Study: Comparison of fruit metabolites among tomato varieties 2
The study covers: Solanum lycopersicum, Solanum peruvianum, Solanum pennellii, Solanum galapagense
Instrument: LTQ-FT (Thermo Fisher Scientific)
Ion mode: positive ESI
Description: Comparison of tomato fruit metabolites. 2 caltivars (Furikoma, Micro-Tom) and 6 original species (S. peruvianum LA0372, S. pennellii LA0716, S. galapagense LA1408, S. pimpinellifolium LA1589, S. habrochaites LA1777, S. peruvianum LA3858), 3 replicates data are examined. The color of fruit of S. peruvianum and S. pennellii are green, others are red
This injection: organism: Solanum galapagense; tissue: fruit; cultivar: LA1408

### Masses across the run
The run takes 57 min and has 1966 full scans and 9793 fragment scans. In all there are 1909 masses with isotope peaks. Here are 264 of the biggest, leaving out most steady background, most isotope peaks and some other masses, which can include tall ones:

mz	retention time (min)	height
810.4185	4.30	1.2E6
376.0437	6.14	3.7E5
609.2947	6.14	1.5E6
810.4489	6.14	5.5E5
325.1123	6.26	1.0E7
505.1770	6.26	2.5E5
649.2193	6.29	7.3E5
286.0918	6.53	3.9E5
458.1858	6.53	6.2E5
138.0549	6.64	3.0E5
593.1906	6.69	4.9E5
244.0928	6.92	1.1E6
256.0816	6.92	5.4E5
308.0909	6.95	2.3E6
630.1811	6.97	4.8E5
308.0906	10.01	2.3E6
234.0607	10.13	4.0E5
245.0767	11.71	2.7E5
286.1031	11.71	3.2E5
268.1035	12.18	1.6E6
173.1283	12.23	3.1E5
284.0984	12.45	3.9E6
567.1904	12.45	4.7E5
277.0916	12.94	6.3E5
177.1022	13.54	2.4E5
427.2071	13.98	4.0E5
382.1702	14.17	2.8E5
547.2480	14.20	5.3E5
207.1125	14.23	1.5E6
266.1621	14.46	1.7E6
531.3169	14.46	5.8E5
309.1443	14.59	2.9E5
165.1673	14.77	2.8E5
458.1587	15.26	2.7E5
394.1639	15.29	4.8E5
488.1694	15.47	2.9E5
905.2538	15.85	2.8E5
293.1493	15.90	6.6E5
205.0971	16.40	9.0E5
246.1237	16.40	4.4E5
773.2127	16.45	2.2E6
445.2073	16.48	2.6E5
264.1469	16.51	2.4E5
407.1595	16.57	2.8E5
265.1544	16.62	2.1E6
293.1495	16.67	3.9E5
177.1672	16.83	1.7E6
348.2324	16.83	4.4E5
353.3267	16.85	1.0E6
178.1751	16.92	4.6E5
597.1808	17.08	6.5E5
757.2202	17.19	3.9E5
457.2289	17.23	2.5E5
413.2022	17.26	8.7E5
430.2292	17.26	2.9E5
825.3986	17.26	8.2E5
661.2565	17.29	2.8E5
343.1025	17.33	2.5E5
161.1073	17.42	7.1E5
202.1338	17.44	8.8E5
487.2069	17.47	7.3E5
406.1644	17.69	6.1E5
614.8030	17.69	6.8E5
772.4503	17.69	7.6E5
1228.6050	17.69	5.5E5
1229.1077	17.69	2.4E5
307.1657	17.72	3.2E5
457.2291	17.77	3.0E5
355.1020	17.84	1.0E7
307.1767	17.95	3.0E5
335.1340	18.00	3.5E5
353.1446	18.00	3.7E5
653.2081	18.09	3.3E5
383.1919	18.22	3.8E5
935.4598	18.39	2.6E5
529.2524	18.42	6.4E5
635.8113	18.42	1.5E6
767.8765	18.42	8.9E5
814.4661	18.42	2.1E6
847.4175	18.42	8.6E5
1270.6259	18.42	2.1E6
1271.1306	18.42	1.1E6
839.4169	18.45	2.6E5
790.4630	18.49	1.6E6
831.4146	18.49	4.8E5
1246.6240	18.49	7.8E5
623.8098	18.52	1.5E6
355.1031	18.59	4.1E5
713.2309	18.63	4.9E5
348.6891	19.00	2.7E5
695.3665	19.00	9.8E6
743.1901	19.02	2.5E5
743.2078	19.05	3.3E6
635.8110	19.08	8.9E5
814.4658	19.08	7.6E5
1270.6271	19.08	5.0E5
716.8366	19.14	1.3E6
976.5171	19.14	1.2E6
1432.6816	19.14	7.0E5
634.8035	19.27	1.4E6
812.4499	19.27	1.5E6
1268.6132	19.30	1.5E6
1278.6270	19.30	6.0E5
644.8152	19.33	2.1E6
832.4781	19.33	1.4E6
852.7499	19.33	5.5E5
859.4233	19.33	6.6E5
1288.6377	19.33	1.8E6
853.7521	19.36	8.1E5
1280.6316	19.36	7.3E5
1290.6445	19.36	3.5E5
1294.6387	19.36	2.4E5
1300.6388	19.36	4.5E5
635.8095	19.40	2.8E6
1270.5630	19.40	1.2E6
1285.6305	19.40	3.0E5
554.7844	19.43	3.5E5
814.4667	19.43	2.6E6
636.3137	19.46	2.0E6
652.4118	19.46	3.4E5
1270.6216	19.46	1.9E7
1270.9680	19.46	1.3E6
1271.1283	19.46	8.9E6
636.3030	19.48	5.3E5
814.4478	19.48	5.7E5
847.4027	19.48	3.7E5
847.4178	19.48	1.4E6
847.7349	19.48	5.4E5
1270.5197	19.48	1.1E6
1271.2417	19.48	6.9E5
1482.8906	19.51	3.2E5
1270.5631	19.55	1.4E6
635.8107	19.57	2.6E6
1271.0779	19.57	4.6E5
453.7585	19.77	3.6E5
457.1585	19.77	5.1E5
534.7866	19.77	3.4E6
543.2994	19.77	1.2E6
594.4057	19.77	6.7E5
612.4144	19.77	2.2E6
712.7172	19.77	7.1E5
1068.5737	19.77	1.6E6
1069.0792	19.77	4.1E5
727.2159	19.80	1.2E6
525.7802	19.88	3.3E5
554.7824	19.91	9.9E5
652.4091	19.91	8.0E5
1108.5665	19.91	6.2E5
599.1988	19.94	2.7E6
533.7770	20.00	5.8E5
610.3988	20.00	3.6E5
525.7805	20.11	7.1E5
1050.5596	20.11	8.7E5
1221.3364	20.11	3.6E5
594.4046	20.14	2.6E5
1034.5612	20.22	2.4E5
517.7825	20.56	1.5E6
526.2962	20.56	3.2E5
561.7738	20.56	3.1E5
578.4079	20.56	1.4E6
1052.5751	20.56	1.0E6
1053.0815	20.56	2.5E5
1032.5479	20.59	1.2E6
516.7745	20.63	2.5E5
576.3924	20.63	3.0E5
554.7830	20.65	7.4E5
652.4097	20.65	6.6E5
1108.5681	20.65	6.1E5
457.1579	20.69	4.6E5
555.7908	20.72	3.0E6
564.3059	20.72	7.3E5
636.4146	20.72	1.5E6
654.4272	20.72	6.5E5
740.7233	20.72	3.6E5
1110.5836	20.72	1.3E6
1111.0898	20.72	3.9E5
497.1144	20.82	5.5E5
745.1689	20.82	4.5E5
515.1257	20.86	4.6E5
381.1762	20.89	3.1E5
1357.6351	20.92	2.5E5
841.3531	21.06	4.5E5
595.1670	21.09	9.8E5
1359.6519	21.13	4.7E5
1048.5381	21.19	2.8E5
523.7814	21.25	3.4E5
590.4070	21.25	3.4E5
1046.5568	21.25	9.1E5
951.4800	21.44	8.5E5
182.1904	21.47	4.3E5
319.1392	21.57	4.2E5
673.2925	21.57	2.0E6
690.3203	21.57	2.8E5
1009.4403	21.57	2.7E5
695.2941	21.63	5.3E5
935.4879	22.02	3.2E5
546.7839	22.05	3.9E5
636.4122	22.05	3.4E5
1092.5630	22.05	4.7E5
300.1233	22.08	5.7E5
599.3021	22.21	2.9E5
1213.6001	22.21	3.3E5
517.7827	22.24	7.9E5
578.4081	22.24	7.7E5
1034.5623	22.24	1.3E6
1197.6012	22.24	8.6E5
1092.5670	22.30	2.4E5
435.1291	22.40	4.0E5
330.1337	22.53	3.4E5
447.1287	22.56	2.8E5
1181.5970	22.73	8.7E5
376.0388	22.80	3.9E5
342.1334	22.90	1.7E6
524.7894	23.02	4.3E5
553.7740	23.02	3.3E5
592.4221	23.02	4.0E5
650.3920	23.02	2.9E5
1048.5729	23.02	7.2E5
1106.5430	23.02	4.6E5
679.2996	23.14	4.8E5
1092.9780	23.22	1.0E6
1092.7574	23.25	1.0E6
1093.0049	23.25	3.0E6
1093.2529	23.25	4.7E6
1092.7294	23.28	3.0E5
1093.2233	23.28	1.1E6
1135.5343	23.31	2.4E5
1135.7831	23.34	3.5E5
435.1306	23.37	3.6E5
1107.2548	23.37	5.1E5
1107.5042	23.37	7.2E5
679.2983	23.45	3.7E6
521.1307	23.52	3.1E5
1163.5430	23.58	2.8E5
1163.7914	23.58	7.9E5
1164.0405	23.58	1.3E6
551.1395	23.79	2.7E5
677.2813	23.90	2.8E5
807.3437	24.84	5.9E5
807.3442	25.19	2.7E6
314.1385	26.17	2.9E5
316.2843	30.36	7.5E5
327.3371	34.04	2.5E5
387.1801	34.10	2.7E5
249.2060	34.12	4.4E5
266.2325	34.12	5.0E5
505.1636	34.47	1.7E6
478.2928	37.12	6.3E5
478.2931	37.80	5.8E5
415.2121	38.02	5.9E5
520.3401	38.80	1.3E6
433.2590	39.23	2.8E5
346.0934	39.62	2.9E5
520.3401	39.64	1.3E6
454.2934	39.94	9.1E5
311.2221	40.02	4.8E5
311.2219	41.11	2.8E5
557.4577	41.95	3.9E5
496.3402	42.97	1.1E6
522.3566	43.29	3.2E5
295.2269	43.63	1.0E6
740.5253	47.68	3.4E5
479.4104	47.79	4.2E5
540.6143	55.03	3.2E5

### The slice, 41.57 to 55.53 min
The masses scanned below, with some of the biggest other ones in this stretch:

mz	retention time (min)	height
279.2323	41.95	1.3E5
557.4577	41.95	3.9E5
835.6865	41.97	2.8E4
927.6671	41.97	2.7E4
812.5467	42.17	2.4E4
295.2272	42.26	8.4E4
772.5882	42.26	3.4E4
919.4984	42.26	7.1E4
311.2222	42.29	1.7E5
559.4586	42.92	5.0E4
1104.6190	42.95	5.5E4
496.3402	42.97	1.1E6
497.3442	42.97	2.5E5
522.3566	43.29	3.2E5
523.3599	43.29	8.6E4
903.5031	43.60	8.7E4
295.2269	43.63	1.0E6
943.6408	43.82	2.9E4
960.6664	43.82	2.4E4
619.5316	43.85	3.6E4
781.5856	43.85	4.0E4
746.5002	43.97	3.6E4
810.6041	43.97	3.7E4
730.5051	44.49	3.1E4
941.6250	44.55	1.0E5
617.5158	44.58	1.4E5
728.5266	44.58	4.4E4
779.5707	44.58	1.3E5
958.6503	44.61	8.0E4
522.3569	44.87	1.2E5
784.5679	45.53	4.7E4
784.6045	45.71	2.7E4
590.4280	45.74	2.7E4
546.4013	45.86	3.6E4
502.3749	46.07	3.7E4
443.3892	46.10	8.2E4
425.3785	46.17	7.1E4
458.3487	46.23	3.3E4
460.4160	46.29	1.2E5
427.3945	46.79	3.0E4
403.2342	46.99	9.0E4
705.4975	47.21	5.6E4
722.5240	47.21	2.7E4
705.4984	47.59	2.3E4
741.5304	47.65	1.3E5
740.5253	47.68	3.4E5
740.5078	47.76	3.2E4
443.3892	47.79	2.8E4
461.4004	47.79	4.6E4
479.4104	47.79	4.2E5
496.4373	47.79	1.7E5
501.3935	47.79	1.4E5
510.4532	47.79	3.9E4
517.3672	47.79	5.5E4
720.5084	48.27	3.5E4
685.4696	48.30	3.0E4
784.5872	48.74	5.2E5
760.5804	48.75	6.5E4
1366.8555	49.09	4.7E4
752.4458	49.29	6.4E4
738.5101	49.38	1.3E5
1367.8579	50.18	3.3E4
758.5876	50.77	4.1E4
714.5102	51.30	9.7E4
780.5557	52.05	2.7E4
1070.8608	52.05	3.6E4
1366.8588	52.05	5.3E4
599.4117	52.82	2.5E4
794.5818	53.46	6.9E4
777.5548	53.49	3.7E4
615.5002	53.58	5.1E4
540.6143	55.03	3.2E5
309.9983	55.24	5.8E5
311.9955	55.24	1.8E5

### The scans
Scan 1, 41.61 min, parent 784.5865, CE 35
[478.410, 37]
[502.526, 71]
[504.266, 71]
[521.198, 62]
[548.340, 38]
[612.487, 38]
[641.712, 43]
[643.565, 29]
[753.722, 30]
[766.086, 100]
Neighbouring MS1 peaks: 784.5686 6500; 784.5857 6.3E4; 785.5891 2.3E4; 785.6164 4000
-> Ion formula probably C44H83NO8P+. Much of the strong signal is not assigned to this ion.

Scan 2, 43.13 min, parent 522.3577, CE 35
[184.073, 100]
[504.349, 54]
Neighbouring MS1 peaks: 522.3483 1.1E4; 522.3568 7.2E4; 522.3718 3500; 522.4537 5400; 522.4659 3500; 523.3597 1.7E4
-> Ion formula probably C26H53NO7P+.
Annotated peaks:
  504.349 C26H51NO6P+
  184.073 C5H15NO4P+

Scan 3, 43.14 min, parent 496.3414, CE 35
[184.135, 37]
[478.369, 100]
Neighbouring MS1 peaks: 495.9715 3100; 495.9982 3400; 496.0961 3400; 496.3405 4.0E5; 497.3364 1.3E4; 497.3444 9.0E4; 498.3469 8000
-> Ion formula C24H51NO7P+; adduct and structure open. A better scan would help confirm this. Much of the strong signal is not assigned to this ion.

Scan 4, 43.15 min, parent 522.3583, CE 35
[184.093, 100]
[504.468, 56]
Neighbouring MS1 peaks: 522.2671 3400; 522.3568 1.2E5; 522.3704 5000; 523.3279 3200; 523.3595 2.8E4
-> Ion formula probably C26H53NO7P+. A better scan would help confirm this.

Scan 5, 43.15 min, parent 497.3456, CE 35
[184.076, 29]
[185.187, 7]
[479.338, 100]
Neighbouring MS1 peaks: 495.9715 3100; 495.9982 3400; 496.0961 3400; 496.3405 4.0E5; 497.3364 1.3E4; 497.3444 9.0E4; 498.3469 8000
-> Ion formula probably C24H51NO7P+. What was isolated is the M+1 isotope of that ion.

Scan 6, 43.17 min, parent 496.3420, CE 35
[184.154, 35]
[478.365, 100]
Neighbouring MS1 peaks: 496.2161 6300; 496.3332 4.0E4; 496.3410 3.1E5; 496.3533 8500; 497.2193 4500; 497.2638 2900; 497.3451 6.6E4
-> Ion formula probably C24H51NO7P+. A better scan would help confirm this. Much of the strong signal is not assigned to this ion.

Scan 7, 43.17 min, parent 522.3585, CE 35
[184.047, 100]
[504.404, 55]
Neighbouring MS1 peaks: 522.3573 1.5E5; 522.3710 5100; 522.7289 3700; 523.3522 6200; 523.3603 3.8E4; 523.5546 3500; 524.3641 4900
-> Ion formula probably C26H53NO7P+. A better scan would help confirm this.

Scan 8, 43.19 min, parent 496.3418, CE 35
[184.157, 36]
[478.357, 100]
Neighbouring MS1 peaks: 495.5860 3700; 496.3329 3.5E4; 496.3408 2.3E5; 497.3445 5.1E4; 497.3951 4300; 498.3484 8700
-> Ion formula C24H51NO7P+; adduct and structure open. A better scan would help confirm this. Much of the strong signal is not assigned to this ion.

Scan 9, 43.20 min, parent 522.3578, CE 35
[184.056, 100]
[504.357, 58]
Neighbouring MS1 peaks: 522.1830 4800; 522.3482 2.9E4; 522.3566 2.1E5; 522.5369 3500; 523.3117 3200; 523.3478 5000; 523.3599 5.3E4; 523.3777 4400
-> Ion formula probably C26H53NO7P+. A better scan would help confirm this. Much of the strong signal is not assigned to this ion.

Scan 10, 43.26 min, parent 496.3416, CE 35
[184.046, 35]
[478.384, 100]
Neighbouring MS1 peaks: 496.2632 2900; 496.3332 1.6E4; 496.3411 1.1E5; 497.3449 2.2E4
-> Ion formula C24H51NO7P+; adduct and structure open. A better scan would help confirm this. Much of the strong signal is not assigned to this ion.

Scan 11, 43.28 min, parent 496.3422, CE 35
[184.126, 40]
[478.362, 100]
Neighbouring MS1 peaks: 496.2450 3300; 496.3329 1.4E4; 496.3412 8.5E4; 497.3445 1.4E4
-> Ion formula C24H51NO7P+; adduct and structure open. A better scan would help confirm this. Much of the strong signal is not assigned to this ion.

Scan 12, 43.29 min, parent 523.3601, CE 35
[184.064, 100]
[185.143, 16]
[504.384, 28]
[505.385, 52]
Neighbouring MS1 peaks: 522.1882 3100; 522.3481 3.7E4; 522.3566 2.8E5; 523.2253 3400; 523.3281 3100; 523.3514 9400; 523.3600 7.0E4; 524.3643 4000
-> Ion formula probably C26H53NO7P+. What was isolated is the M+1 isotope of that ion.

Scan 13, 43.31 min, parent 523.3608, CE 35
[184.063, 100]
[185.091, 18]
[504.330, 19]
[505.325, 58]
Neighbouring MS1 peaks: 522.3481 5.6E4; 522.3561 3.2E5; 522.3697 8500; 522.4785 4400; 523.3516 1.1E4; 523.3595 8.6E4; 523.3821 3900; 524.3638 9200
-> Ion formula probably C26H53NO7P+. What was isolated is the M+1 isotope of that ion.

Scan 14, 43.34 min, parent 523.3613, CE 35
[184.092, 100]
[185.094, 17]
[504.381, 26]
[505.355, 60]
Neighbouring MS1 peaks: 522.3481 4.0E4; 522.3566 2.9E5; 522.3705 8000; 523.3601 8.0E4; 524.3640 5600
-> Ion formula probably C26H53NO7P+. What was isolated is the M+1 isotope of that ion.

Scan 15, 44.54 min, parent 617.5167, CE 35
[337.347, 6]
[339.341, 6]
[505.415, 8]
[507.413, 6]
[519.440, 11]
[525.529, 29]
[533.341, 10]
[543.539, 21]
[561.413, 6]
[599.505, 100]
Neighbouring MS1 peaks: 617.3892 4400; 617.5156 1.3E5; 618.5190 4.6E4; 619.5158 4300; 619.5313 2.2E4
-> Ion formula probably C39H69O5+.
Annotated peaks:
  599.505 C39H67O4+
  519.440 C33H59O4+
  337.347 C23H45O+

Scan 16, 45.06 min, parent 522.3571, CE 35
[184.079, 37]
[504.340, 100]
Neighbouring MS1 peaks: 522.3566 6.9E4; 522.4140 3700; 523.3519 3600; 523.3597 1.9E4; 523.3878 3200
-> Ion formula probably C26H53NO7P+.
Annotated peaks:
  504.340 C26H51NO6P+

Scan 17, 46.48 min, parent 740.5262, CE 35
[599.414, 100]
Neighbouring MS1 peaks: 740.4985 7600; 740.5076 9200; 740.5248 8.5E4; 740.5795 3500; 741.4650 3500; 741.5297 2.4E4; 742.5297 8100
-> Ion formula probably C41H75NO8P+. A better scan would help confirm this. Much of the strong signal is not assigned to this ion.

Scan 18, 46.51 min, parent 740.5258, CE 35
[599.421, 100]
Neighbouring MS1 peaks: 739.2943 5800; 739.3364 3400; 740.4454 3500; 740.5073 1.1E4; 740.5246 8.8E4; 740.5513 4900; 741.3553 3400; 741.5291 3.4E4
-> Ion formula probably C41H75NO8P+. A better scan would help confirm this. Much of the strong signal is not assigned to this ion.

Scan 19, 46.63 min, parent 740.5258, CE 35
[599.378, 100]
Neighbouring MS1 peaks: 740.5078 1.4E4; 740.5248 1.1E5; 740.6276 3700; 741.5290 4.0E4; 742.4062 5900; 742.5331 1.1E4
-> Ion formula probably C39H76NNaO8P+. Another ion of the same compound would help confirm this. Much of the strong signal is not assigned to this ion.

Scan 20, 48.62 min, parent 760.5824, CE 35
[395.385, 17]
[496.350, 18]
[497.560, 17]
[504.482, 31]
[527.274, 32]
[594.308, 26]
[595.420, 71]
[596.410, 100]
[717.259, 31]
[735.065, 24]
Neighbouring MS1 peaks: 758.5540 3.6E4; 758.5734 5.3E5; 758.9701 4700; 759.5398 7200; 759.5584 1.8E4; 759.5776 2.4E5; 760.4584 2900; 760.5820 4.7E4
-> Ion formula probably C42H83NO8P+. Much of the strong signal is not assigned to this ion.

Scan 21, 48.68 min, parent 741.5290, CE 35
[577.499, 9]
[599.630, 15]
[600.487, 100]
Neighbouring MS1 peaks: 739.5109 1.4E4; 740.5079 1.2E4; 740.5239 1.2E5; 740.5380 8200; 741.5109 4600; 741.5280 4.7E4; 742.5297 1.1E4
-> Ion formula probably C41H75NO8P+. What was isolated is the M+1 isotope of that ion.

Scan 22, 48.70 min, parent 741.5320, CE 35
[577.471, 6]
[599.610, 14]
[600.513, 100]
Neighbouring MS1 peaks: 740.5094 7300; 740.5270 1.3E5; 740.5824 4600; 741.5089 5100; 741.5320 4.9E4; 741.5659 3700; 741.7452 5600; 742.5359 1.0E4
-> A weak lead: PE 36:4, C41H74NO8P, [M+H]+. What was isolated is the M+1 isotope of that ion.

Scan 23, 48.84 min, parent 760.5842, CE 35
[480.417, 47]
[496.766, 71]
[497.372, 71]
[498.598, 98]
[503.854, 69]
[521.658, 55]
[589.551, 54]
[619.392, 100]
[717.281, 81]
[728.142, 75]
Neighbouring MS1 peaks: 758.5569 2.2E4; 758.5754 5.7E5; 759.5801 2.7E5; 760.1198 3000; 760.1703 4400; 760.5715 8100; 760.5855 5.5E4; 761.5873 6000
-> Ion formula probably C42H83NO8P+. Much of the strong signal is not assigned to this ion.

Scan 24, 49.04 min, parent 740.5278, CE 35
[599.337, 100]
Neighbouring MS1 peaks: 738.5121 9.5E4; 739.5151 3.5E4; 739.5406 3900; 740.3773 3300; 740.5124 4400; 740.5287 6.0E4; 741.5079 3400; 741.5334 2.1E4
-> Ion formula probably C41H75NO8P+. A better scan would help confirm this. Much of the strong signal is not assigned to this ion.

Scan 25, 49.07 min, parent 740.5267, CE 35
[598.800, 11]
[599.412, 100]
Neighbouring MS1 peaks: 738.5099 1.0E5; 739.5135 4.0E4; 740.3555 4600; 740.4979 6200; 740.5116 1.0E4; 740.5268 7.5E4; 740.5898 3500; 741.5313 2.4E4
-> Ion formula probably C41H75NO8P+. A better scan would help confirm this.
Annotated peaks:
  599.412 C33H60O7P+

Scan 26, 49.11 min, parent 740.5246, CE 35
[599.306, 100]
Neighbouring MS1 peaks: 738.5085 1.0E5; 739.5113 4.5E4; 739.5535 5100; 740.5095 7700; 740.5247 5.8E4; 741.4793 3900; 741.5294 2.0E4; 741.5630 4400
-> Ion formula probably C41H75NO8P+. A better scan would help confirm this. Much of the strong signal is not assigned to this ion.

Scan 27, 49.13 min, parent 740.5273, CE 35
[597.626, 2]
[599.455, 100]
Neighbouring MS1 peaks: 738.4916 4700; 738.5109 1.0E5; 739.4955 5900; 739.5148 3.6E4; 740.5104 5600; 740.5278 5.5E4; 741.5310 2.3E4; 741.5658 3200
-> Ion formula probably C41H75NO8P+. A better scan would help confirm this.

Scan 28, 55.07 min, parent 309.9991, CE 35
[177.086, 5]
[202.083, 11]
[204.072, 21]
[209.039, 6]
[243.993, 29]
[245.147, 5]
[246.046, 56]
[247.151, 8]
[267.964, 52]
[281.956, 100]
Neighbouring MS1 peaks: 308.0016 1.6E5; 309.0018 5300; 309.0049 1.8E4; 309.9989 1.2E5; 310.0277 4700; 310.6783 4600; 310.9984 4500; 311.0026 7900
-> Likely inorganic or metal-containing ion. A better scan would help confirm this.

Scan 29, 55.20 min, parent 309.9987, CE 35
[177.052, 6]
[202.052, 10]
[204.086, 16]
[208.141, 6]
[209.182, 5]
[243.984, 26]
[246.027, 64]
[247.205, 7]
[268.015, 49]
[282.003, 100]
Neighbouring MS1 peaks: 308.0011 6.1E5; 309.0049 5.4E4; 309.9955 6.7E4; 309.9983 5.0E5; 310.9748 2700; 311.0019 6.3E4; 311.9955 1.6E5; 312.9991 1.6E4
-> Likely inorganic or metal-containing ion. A better scan would help confirm this.

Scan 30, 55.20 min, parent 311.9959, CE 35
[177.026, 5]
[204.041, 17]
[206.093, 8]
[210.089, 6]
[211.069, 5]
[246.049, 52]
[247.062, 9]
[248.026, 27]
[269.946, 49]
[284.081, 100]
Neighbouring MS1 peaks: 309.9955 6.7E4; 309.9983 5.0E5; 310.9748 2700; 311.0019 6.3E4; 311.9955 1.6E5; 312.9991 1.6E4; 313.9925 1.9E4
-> Likely inorganic or metal-containing ion. A better scan would help confirm this.

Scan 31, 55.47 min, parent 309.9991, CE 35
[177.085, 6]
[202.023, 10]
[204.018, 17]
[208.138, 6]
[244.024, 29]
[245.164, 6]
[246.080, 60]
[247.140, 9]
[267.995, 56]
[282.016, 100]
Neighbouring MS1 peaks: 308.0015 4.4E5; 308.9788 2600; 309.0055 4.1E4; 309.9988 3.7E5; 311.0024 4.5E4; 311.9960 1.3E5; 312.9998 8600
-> Likely inorganic or metal-containing ion. A better scan would help confirm this.

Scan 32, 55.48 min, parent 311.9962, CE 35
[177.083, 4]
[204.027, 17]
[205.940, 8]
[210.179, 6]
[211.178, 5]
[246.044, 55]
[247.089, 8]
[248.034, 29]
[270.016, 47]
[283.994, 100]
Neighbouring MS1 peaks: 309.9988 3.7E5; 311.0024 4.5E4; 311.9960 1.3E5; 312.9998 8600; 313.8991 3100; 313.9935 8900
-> Likely inorganic or metal-containing ion. A better scan would help confirm this.

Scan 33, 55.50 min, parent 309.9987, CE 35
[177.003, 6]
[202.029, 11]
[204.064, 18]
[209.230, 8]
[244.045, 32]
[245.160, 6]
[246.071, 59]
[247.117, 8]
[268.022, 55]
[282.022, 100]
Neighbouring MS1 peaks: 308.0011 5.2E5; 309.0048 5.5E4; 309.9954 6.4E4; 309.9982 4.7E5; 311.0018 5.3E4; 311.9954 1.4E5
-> Likely inorganic or metal-containing ion. A better scan would help confirm this.

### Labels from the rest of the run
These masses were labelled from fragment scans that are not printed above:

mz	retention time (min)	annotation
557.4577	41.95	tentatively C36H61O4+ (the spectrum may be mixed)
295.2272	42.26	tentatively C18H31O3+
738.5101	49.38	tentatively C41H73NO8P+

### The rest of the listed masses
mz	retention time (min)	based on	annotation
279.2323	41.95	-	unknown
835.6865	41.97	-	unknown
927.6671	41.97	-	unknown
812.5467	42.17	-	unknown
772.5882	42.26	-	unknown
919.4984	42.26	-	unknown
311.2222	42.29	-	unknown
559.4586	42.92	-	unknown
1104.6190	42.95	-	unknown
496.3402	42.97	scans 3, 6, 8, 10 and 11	probably C24H51NO7P+ (the spectrum may be mixed)
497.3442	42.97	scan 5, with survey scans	probably an isotope peak of 496.3402
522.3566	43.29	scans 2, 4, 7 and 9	tentatively C26H53NO7P+
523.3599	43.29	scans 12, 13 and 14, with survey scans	probably an isotope peak of 522.3566
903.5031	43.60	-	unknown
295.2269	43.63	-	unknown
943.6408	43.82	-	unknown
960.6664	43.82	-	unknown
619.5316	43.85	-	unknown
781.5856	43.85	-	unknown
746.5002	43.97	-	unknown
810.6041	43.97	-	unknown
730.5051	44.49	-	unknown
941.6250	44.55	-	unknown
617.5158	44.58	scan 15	tentatively C39H69O5+
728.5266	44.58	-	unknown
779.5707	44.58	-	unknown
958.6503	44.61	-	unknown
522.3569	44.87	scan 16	tentatively C26H53NO7P+
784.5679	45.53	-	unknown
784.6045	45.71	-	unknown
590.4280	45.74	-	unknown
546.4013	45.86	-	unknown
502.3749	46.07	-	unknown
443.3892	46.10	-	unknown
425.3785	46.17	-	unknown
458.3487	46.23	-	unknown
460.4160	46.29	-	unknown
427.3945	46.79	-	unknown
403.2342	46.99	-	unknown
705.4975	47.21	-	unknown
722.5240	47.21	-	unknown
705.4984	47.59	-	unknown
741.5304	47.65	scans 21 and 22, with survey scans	probably an isotope peak of 740.5253
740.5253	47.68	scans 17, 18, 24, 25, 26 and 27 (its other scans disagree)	tentatively C41H75NO8P+ (the spectrum may be mixed)
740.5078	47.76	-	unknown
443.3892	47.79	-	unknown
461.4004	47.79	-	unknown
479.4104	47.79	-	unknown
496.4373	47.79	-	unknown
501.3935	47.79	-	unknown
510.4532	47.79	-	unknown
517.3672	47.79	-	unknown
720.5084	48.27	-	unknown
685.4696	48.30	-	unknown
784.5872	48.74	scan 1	tentatively C44H83NO8P+ (the spectrum may be mixed)
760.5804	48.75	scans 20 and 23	tentatively C42H83NO8P+ (the spectrum may be mixed)
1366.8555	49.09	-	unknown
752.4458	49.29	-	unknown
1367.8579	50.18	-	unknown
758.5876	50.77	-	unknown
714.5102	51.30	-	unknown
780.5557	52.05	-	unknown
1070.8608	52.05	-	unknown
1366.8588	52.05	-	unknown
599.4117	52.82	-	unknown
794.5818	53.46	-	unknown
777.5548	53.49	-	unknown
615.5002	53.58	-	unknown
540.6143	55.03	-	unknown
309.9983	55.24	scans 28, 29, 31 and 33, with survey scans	probably an isotope peak of 308.0011
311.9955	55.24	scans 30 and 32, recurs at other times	probably an inorganic or metal-containing ion (perhaps background, or a peak's tail)